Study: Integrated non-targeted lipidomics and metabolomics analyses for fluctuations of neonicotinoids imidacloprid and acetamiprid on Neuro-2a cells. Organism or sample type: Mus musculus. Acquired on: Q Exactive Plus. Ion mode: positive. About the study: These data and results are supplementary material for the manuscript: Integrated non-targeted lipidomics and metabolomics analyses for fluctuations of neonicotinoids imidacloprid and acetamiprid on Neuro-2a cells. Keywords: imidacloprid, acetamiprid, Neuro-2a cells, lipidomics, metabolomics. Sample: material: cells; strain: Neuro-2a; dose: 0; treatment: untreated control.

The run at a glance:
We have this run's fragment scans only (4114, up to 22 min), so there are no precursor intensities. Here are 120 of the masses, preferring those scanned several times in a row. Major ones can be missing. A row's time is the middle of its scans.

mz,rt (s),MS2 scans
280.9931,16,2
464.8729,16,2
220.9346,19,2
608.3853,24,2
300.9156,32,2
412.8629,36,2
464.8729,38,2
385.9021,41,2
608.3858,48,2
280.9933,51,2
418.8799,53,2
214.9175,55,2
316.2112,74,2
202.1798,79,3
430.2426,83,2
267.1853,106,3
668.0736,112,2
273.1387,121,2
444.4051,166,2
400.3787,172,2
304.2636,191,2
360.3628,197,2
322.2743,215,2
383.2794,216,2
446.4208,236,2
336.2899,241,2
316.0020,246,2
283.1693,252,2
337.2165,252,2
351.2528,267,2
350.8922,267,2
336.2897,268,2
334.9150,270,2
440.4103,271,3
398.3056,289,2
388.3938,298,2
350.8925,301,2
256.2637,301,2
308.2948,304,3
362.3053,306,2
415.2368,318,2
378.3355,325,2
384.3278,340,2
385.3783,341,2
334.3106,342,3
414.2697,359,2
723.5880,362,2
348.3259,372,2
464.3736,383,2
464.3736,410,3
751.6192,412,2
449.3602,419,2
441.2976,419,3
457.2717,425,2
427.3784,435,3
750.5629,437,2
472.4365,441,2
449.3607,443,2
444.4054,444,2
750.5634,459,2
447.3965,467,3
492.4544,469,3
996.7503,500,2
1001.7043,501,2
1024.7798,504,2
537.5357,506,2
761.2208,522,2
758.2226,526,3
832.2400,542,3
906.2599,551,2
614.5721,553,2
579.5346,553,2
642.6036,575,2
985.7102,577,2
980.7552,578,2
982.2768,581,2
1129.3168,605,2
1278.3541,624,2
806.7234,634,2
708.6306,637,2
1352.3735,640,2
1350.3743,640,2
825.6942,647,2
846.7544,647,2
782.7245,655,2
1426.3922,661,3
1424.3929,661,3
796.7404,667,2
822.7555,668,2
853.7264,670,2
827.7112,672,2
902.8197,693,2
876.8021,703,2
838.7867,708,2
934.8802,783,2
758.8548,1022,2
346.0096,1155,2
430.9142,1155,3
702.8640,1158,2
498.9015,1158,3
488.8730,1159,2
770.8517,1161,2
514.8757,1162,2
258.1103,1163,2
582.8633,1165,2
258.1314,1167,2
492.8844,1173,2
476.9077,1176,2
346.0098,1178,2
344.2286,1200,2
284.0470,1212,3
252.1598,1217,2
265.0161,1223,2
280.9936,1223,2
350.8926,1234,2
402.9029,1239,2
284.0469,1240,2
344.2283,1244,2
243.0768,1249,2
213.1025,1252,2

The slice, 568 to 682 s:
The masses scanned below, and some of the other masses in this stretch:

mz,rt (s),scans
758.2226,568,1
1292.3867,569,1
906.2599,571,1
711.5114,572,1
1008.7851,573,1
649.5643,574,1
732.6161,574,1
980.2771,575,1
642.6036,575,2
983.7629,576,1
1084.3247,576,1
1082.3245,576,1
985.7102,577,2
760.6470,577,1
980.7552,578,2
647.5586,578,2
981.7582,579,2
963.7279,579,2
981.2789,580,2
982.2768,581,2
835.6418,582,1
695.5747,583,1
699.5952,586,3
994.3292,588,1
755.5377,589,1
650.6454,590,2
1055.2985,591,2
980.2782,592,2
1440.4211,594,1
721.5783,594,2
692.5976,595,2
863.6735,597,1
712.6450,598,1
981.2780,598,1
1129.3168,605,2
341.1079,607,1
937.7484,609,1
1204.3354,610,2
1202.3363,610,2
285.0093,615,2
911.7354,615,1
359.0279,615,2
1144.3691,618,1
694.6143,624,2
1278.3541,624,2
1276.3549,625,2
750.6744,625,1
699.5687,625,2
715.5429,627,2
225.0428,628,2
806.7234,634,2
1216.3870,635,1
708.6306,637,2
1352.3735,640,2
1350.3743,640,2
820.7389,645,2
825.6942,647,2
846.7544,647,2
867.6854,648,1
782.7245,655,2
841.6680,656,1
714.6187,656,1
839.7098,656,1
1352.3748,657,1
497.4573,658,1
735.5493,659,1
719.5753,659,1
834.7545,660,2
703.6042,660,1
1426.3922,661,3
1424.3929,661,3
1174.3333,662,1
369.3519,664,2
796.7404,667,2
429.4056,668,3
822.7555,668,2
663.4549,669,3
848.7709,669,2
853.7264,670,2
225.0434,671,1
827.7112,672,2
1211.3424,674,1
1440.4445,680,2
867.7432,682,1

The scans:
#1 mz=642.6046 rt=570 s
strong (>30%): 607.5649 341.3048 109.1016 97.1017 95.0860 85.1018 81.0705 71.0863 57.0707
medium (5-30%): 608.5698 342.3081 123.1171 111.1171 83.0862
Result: The fragments point to diacylglycerol: DG 18:0_18:0, C39H76O5, [M+NH4]+. The spectrum gives chain length, not branching or attachment site.
Peak assignments: 341.3048: C21H41O3+ | 111.1171: C8H15+ | 109.1016: C8H13+ | 97.1017: C7H13+ | 95.0860: C7H11+ | 85.1018: C6H13+ | 83.0862: C6H11+ | 81.0705: C6H9+ | 71.0863: C5H11+ | 57.0707: C4H9+

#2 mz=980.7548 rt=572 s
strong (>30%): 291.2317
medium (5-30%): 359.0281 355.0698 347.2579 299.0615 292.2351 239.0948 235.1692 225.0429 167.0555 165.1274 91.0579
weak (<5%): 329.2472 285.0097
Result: Likely siloxane background ion. This scan alone may not settle the call.

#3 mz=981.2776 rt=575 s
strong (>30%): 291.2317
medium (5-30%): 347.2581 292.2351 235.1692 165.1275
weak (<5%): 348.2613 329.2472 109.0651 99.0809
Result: Likely siloxane background ion. This scan alone may not settle the call.

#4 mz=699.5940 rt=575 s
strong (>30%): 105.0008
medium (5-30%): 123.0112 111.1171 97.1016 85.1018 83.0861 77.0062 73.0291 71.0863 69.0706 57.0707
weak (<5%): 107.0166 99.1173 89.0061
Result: Tentative composition C42H83O5S+. Likely class: Carboxylic acids and derivatives.
Peak assignments: 123.0112: C3H7O3S+ | 111.1171: C8H15+ | 105.0008: C3H5O2S+ | 97.1016: C7H13+ | 89.0061: C3H5OS+ | 85.1018: C6H13+ | 83.0861: C6H11+ | 77.0062: C2H5OS+ | 73.0291: C3H5O2+ | 71.0863: C5H11+ | 69.0706: C5H9+ | 57.0707: C4H9+

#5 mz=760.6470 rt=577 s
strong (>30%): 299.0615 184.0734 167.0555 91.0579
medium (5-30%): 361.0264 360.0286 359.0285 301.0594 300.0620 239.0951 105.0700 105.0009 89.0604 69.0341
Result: By mass alone: 105.0700 C8H9+, 89.0604 C4H9O2+, 69.0341 C4H5O+.

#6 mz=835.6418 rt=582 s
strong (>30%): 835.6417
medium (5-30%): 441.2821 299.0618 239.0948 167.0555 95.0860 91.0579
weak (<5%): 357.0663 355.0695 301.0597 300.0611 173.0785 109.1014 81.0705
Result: By mass alone: 109.1014 C8H13+, 95.0860 C7H11+, 81.0705 C6H9+.

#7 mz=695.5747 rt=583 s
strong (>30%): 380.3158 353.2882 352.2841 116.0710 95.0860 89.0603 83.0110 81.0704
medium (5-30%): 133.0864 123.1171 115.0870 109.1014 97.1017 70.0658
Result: By mass alone: 133.0864 C6H13O3+, 116.0710 C5H10NO2+, 115.0870 C5H11N2O+, 109.1014 C8H13+, 97.1017 C7H13+, 95.0860 C7H11+, 89.0603 C4H9O2+, 81.0704 C6H9+, 70.0658 C4H8N+. Commonly read as 133.0864 (polyethylene glycol unit), 89.0603 (polyethylene glycol unit), 70.0658 (proline immonium), though other structures fit.

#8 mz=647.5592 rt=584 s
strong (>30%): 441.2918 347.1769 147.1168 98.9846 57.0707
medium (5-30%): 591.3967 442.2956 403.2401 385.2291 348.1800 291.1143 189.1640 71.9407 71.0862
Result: This mass peaks at the same time as that of scan 1, and the two masses fit one molecule, C39H76O5, as [M+NH4]+ there and [M+Na]+ here. The ion is then C39H76NaO5+.

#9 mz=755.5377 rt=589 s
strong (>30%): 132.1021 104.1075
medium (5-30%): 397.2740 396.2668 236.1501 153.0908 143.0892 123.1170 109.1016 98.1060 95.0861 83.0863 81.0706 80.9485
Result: By mass alone: 109.1016 C8H13+, 104.1075 C5H14NO+, 95.0861 C7H11+, 83.0863 C6H11+, 81.0706 C6H9+. Commonly read as 104.1075 (choline), though other structures fit.

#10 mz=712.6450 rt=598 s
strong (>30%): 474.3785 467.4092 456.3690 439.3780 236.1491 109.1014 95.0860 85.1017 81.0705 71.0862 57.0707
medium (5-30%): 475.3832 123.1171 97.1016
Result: Ion formula C43H86NO6+; adduct and structure open. Likely class: Glycerolipids.
Peak assignments: 467.4092: C29H55O4+ | 456.3690: C26H50NO5+ | 439.3780: C27H51O4+ | 109.1014: C8H13+ | 97.1016: C7H13+ | 95.0860: C7H11+ | 85.1017: C6H13+ | 81.0705: C6H9+ | 71.0862: C5H11+ | 57.0707: C4H9+

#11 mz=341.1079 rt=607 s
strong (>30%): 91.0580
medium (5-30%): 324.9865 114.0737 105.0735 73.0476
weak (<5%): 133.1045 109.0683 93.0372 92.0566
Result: Tentative formulas, best first: C15H22N2O3PS+ 0.29.

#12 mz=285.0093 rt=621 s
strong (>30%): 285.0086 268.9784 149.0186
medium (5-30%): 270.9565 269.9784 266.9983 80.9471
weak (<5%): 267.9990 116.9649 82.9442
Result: Tentative formulas, best first: C11H10ClN2O3S+ 0.09.

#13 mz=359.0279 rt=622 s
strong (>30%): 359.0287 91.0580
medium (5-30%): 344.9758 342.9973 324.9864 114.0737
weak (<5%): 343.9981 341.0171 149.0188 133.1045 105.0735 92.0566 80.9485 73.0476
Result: Tentative formulas, best first: C10H15O12S+ 0.11.

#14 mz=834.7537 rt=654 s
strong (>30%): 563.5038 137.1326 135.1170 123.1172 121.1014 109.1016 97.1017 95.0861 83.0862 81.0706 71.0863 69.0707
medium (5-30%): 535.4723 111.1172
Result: [M+NH4]+ of TG 49:2, C52H96O6 (rule-based lipid annotation). Sum composition; the individual chains are not resolved.
Peak assignments: 563.5038: C36H67O4+ | 535.4723: C34H63O4+ | 137.1326: C10H17+ | 135.1170: C10H15+ | 121.1014: C9H13+ | 111.1172: C8H15+ | 109.1016: C8H13+ | 97.1017: C7H13+ | 95.0861: C7H11+ | 83.0862: C6H11+ | 81.0706: C6H9+ | 71.0863: C5H11+ | 69.0707: C5H9+

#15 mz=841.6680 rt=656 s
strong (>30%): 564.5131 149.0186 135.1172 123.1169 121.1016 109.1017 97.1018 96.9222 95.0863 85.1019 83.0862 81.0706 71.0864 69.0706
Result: Tentative composition C51H94KO6+.
Peak assignments: 135.1172: C10H15+ | 121.1016: C9H13+ | 109.1017: C8H13+ | 97.1018: C7H13+ | 95.0863: C7H11+ | 85.1019: C6H13+ | 83.0862: C6H11+ | 81.0706: C6H9+ | 71.0864: C5H11+ | 69.0706: C5H9+

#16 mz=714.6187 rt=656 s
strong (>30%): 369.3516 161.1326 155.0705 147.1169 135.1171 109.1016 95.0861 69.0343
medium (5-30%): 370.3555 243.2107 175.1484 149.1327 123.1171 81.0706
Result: [M+NH4]+ of CE 22:6, C49H76O2 (rule-based lipid annotation). Double-bond position and branching are not determined.
Peak assignments: 369.3516: C27H45+ | 243.2107: C18H27+ | 175.1484: C13H19+ | 161.1326: C12H17+ | 149.1327: C11H17+ | 147.1169: C11H15+ | 135.1171: C10H15+ | 109.1016: C8H13+ | 95.0861: C7H11+ | 81.0706: C6H9+ | 69.0343: C4H5O+

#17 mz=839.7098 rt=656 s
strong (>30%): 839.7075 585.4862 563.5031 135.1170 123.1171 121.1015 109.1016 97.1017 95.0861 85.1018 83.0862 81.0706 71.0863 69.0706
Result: Comes out with scan 14, and together they fit one molecule, C52H96O6, as [M+NH4]+ there and [M+Na]+ here. From this scan alone: By mass alone: 135.1170 C10H15+, 121.1015 C9H13+, 109.1016 C8H13+, 97.1017 C7H13+, 95.0861 C7H11+, 85.1018 C6H13+, 83.0862 C6H11+, 81.0706 C6H9+, 71.0863 C5H11+, 69.0706 C5H9+.

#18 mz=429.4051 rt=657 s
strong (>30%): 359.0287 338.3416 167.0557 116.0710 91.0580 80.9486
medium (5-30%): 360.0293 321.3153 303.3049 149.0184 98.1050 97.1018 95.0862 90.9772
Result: By mass alone: 116.0710 C5H10NO2+, 97.1018 C7H13+, 95.0862 C7H11+.

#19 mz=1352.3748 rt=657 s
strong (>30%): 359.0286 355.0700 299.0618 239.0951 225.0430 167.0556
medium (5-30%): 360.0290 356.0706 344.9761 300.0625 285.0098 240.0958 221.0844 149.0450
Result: Likely siloxane background ion.

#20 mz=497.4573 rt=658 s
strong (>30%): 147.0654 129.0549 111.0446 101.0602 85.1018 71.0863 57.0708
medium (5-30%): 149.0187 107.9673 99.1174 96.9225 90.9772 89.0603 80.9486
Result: Tentative formulas, best first: C31H61O4+ 0.84. Top candidate: [M+H]+ of C31H60O4. Under C31H61O4+: peaks explained: 147.0654 C6H11O4+, 129.0549 C6H9O3+, 111.0446 C6H7O2+, 101.0602 C5H9O2+, 99.1174 C7H15+, 85.1018 C6H13+, 71.0863 C5H11+, 57.0708 C4H9+.

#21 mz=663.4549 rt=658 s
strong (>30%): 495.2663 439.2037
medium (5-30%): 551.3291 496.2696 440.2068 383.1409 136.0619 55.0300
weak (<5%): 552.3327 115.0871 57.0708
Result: Likely Tris(2,4-di-tert-butylphenyl)phosphate, CC(C)(C)c1ccc(OP(=O)(Oc2ccc(C(C)(C)C)cc2C(C)(C)C)Oc2ccc(C(C)(C)C)cc2C(C)(C)C)c(C(C)(C)C)c1 (C42H63O4P, [M+H]+). Likely class: Organic phosphoric acids and derivatives.
Peak assignments: 551.3291: C34H48O4P+ | 495.2663: C30H40O4P+ | 439.2037: C26H32O4P+ | 383.1409: C22H24O4P+
Ranked candidates for C42H63O4P [M+H]+: Tris(2,4-di-tert-butylphenyl)phosphate, CC(C)(C)c1ccc(OP(=O)(Oc2ccc(C(C)(C)C)cc2C(C)(C)C)Oc2ccc(C(C)(C)C)cc2C(C)(C)C)c(C(C)(C)C)c1: 81% | none of these: 19%

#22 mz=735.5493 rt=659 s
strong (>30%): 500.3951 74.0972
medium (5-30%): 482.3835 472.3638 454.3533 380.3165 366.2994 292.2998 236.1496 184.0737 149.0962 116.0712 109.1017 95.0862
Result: Comes out with scan 16, and the two masses fit one molecule, C49H76O2, as [M+NH4]+ there and [M+K]+ here. Going by this scan only: By mass alone: 116.0712 C5H10NO2+, 109.1017 C8H13+, 95.0862 C7H11+, 74.0972 C4H12N+.

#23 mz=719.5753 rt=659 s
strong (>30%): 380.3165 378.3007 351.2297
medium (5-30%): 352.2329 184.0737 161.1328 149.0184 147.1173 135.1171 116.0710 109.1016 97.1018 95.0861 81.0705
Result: Comes out with scan 16, and the two masses fit one molecule, C49H76O2, as [M+NH4]+ there and [M+Na]+ here. Tentatively the lipid CE 22:6 (C49H76O2, [M+Na]+).
Peak assignments: 351.2297: C22H32NaO2+ | 161.1328: C12H17+ | 147.1173: C11H15+ | 135.1171: C10H15+ | 109.1016: C8H13+ | 97.1018: C7H13+ | 95.0861: C7H11+ | 81.0705: C6H9+

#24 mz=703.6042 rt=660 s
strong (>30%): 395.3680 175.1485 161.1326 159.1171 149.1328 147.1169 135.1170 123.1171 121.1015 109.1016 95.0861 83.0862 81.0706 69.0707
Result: Tentative formulas, best first: C48H79O3+ 0.55. Top candidate: [M+H]+ of C48H78O3. Under C48H79O3+: peaks explained: 395.3680 C29H47+, 175.1485 C13H19+, 161.1326 C12H17+, 159.1171 C12H15+, 149.1328 C11H17+, 147.1169 C11H15+, 135.1170 C10H15+, 121.1015 C9H13+, 109.1016 C8H13+, 95.0861 C7H11+, 83.0862 C6H11+, 81.0706 C6H9+, 69.0707 C5H9+.

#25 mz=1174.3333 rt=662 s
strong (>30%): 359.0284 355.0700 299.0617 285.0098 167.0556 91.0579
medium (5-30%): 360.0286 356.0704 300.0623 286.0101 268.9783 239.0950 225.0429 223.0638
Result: Likely siloxane background ion.

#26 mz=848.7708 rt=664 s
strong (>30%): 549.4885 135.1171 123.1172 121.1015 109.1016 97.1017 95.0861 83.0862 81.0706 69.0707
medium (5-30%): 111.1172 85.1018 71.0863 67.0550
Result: Lipid: TG 50:2 (C53H98O6, [M+NH4]+). Sum composition; the individual chains are not resolved.
Peak assignments: 549.4885: C35H65O4+ | 135.1171: C10H15+ | 121.1015: C9H13+ | 111.1172: C8H15+ | 109.1016: C8H13+ | 97.1017: C7H13+ | 95.0861: C7H11+ | 85.1018: C6H13+ | 83.0862: C6H11+ | 81.0706: C6H9+ | 71.0863: C5H11+ | 69.0707: C5H9+ | 67.0550: C5H7+

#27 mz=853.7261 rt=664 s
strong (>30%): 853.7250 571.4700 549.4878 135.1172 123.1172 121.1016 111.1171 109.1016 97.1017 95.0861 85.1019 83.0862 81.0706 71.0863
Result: Comes out with scan 26, and together they fit one molecule, C53H98O6, as [M+NH4]+ there and [M+Na]+ here. That would make the ion C53H98NaO6+.
Peak assignments: 853.7250: precursor | 571.4700: C35H64NaO4+ | 135.1172: C10H15+ | 121.1016: C9H13+ | 111.1171: C8H15+ | 109.1016: C8H13+ | 97.1017: C7H13+ | 95.0861: C7H11+ | 85.1019: C6H13+ | 83.0862: C6H11+ | 81.0706: C6H9+ | 71.0863: C5H11+

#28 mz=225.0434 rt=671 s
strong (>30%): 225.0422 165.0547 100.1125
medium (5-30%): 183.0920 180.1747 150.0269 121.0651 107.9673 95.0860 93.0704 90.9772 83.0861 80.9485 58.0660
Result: By mass alone: 121.0651 C8H9O+, 93.0704 C7H9+, 83.0861 C6H11+.

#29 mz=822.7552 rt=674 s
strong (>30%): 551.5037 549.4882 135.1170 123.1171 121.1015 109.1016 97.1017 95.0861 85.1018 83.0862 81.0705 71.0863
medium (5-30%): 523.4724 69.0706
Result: Lipid: TG 48:1 (C51H96O6, [M+NH4]+). Sum composition; the individual chains are not resolved.
Peak assignments: 551.5037: C35H67O4+ | 549.4882: C35H65O4+ | 523.4724: C33H63O4+ | 135.1170: C10H15+ | 121.1015: C9H13+ | 109.1016: C8H13+ | 97.1017: C7H13+ | 95.0861: C7H11+ | 85.1018: C6H13+ | 83.0862: C6H11+ | 81.0705: C6H9+ | 71.0863: C5H11+ | 69.0706: C5H9+

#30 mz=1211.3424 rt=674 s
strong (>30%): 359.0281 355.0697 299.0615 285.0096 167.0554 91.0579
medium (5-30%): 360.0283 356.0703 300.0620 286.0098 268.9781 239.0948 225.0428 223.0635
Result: Likely siloxane background ion.

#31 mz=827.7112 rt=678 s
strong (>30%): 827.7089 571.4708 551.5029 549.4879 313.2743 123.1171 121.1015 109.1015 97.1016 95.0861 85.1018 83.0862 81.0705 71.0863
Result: Appears at about the same time as scan 29, and together they fit one molecule, C51H96O6, as [M+NH4]+ there and [M+Na]+ here. The ion is then C51H96NaO6+.
Peak assignments: 827.7089: precursor | 571.4708: C35H64NaO4+ | 551.5029: C33H68NaO4+ | 313.2743: C19H37O3+ | 121.1015: C9H13+ | 109.1015: C8H13+ | 97.1016: C7H13+ | 95.0861: C7H11+ | 85.1018: C6H13+ | 83.0862: C6H11+ | 81.0705: C6H9+ | 71.0863: C5H11+

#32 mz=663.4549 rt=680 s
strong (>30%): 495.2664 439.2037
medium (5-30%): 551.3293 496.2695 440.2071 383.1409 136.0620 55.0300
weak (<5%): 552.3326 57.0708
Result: Likely Tris(2,4-di-tert-butylphenyl)phosphate, CC(C)(C)c1ccc(OP(=O)(Oc2ccc(C(C)(C)C)cc2C(C)(C)C)Oc2ccc(C(C)(C)C)cc2C(C)(C)C)c(C(C)(C)C)c1 (C42H63O4P, [M+H]+). Likely class: Organic phosphoric acids and derivatives.
Peak assignments: 551.3293: C34H48O4P+ | 495.2664: C30H40O4P+ | 439.2037: C26H32O4P+ | 383.1409: C22H24O4P+
Ranked candidates for C42H63O4P [M+H]+: Tris(2,4-di-tert-butylphenyl)phosphate, CC(C)(C)c1ccc(OP(=O)(Oc2ccc(C(C)(C)C)cc2C(C)(C)C)Oc2ccc(C(C)(C)C)cc2C(C)(C)C)c(C(C)(C)C)c1: 81% | none of these: 19%

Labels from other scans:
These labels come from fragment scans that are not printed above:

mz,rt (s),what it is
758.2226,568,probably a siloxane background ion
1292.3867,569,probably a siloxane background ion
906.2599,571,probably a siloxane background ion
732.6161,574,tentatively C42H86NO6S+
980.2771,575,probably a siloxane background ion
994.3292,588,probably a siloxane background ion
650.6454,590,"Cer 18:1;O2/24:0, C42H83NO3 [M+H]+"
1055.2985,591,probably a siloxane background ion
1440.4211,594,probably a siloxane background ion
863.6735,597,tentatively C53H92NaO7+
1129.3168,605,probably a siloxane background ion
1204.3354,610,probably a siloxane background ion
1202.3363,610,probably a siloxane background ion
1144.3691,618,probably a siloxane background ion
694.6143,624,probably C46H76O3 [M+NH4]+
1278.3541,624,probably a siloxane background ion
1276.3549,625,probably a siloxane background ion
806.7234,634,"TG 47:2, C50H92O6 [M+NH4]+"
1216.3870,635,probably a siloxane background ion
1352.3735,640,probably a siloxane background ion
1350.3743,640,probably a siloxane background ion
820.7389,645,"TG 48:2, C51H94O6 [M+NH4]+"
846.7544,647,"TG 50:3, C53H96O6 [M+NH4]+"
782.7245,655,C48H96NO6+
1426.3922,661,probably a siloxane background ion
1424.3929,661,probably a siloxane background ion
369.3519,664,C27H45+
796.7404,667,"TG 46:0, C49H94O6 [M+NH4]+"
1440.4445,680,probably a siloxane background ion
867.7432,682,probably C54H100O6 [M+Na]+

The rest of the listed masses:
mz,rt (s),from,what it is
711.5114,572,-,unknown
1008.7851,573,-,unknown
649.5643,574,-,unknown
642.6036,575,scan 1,"DG 18:0_18:0, C39H76O5 [M+NH4]+"
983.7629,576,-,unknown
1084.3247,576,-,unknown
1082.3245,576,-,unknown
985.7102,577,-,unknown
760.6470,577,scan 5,unknown
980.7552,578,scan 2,probably a siloxane background ion
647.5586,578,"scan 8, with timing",probably [M+Na]+ of the molecule that gives 642.6036 (DG 18:0_18:0)
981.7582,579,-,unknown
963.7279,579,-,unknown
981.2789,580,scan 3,probably a siloxane background ion
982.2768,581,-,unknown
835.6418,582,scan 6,unknown
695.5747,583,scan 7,unknown
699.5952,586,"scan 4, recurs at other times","tentatively C42H83O5S+ (perhaps background, or a peak's tail)"
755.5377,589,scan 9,unknown
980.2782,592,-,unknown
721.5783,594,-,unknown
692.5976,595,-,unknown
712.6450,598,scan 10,C43H86NO6+
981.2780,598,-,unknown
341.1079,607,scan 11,unknown
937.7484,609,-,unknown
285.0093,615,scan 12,unknown
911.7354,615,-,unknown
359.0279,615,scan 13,unknown
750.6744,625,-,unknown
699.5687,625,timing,probably [M+Na]+ of the molecule that gives 694.6143 (C46H76O3)
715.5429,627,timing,probably [M+K]+ of the molecule that gives 694.6143 (C46H76O3)
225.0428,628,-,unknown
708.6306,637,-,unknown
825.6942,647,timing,probably [M+Na]+ of the molecule that gives 820.7389 (TG 48:2)
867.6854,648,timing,probably [M+K]+ of the molecule that gives 846.7544 (TG 50:3)
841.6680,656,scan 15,tentatively C51H94KO6+
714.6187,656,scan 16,"CE 22:6, C49H76O2 [M+NH4]+"
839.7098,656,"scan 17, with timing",probably [M+Na]+ of the molecule that gives 834.7545 (TG 49:2)
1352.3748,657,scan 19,probably a siloxane background ion
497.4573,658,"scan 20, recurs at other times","unknown (perhaps background, or a peak's tail)"
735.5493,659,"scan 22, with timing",probably [M+K]+ of the molecule that gives 714.6187 (CE 22:6)
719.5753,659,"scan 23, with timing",probably [M+Na]+ of the molecule that gives 714.6187 (CE 22:6)
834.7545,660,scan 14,"TG 49:2, C52H96O6 [M+NH4]+"
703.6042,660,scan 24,unknown
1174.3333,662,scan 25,probably a siloxane background ion
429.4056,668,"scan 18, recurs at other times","unknown (perhaps background, or a peak's tail)"
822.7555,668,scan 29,"TG 48:1, C51H96O6 [M+NH4]+"
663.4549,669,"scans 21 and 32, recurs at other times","likely Tris(2,4-di-tert-butylphenyl)phosphate, C42H63O4P [M+H]+, usually a lab contaminant (perhaps background, or a peak's tail)"
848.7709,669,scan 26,"TG 50:2, C53H98O6 [M+NH4]+"
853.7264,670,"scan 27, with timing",probably [M+Na]+ of the molecule that gives 848.7709 (TG 50:2)
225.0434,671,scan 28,unknown
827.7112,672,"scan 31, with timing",probably [M+Na]+ of the molecule that gives 822.7555 (TG 48:1)
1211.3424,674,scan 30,probably a siloxane background ion

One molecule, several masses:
- At 575 s, 2 masses probably come from one molecule, DG 18:0_18:0 (C39H76O5): 642.6036 [M+NH4]+ and 647.5586 [M+Na]+.
- At 624 s, 3 masses probably come from one molecule, C46H76O3: 694.6143 [M+NH4]+, 699.5687 [M+Na]+ and 715.5429 [M+K]+.
- At 645 s, 2 masses probably come from one molecule, TG 48:2 (C51H94O6): 820.7389 [M+NH4]+ and 825.6942 [M+Na]+.
- At 647 s, 2 masses probably come from one molecule, TG 50:3 (C53H96O6): 846.7544 [M+NH4]+ and 867.6854 [M+K]+.
- At 656 s, 3 masses probably come from one molecule, CE 22:6 (C49H76O2): 714.6187 [M+NH4]+, 719.5753 [M+Na]+ and 735.5493 [M+K]+.
- At 660 s, 2 masses probably come from one molecule, TG 49:2 (C52H96O6): 834.7545 [M+NH4]+ and 839.7098 [M+Na]+.
- At 668 s, 2 masses probably come from one molecule, TG 48:1 (C51H96O6): 822.7555 [M+NH4]+ and 827.7112 [M+Na]+.
- At 669 s, 2 masses probably come from one molecule, TG 50:2 (C53H98O6): 848.7709 [M+NH4]+ and 853.7264 [M+Na]+.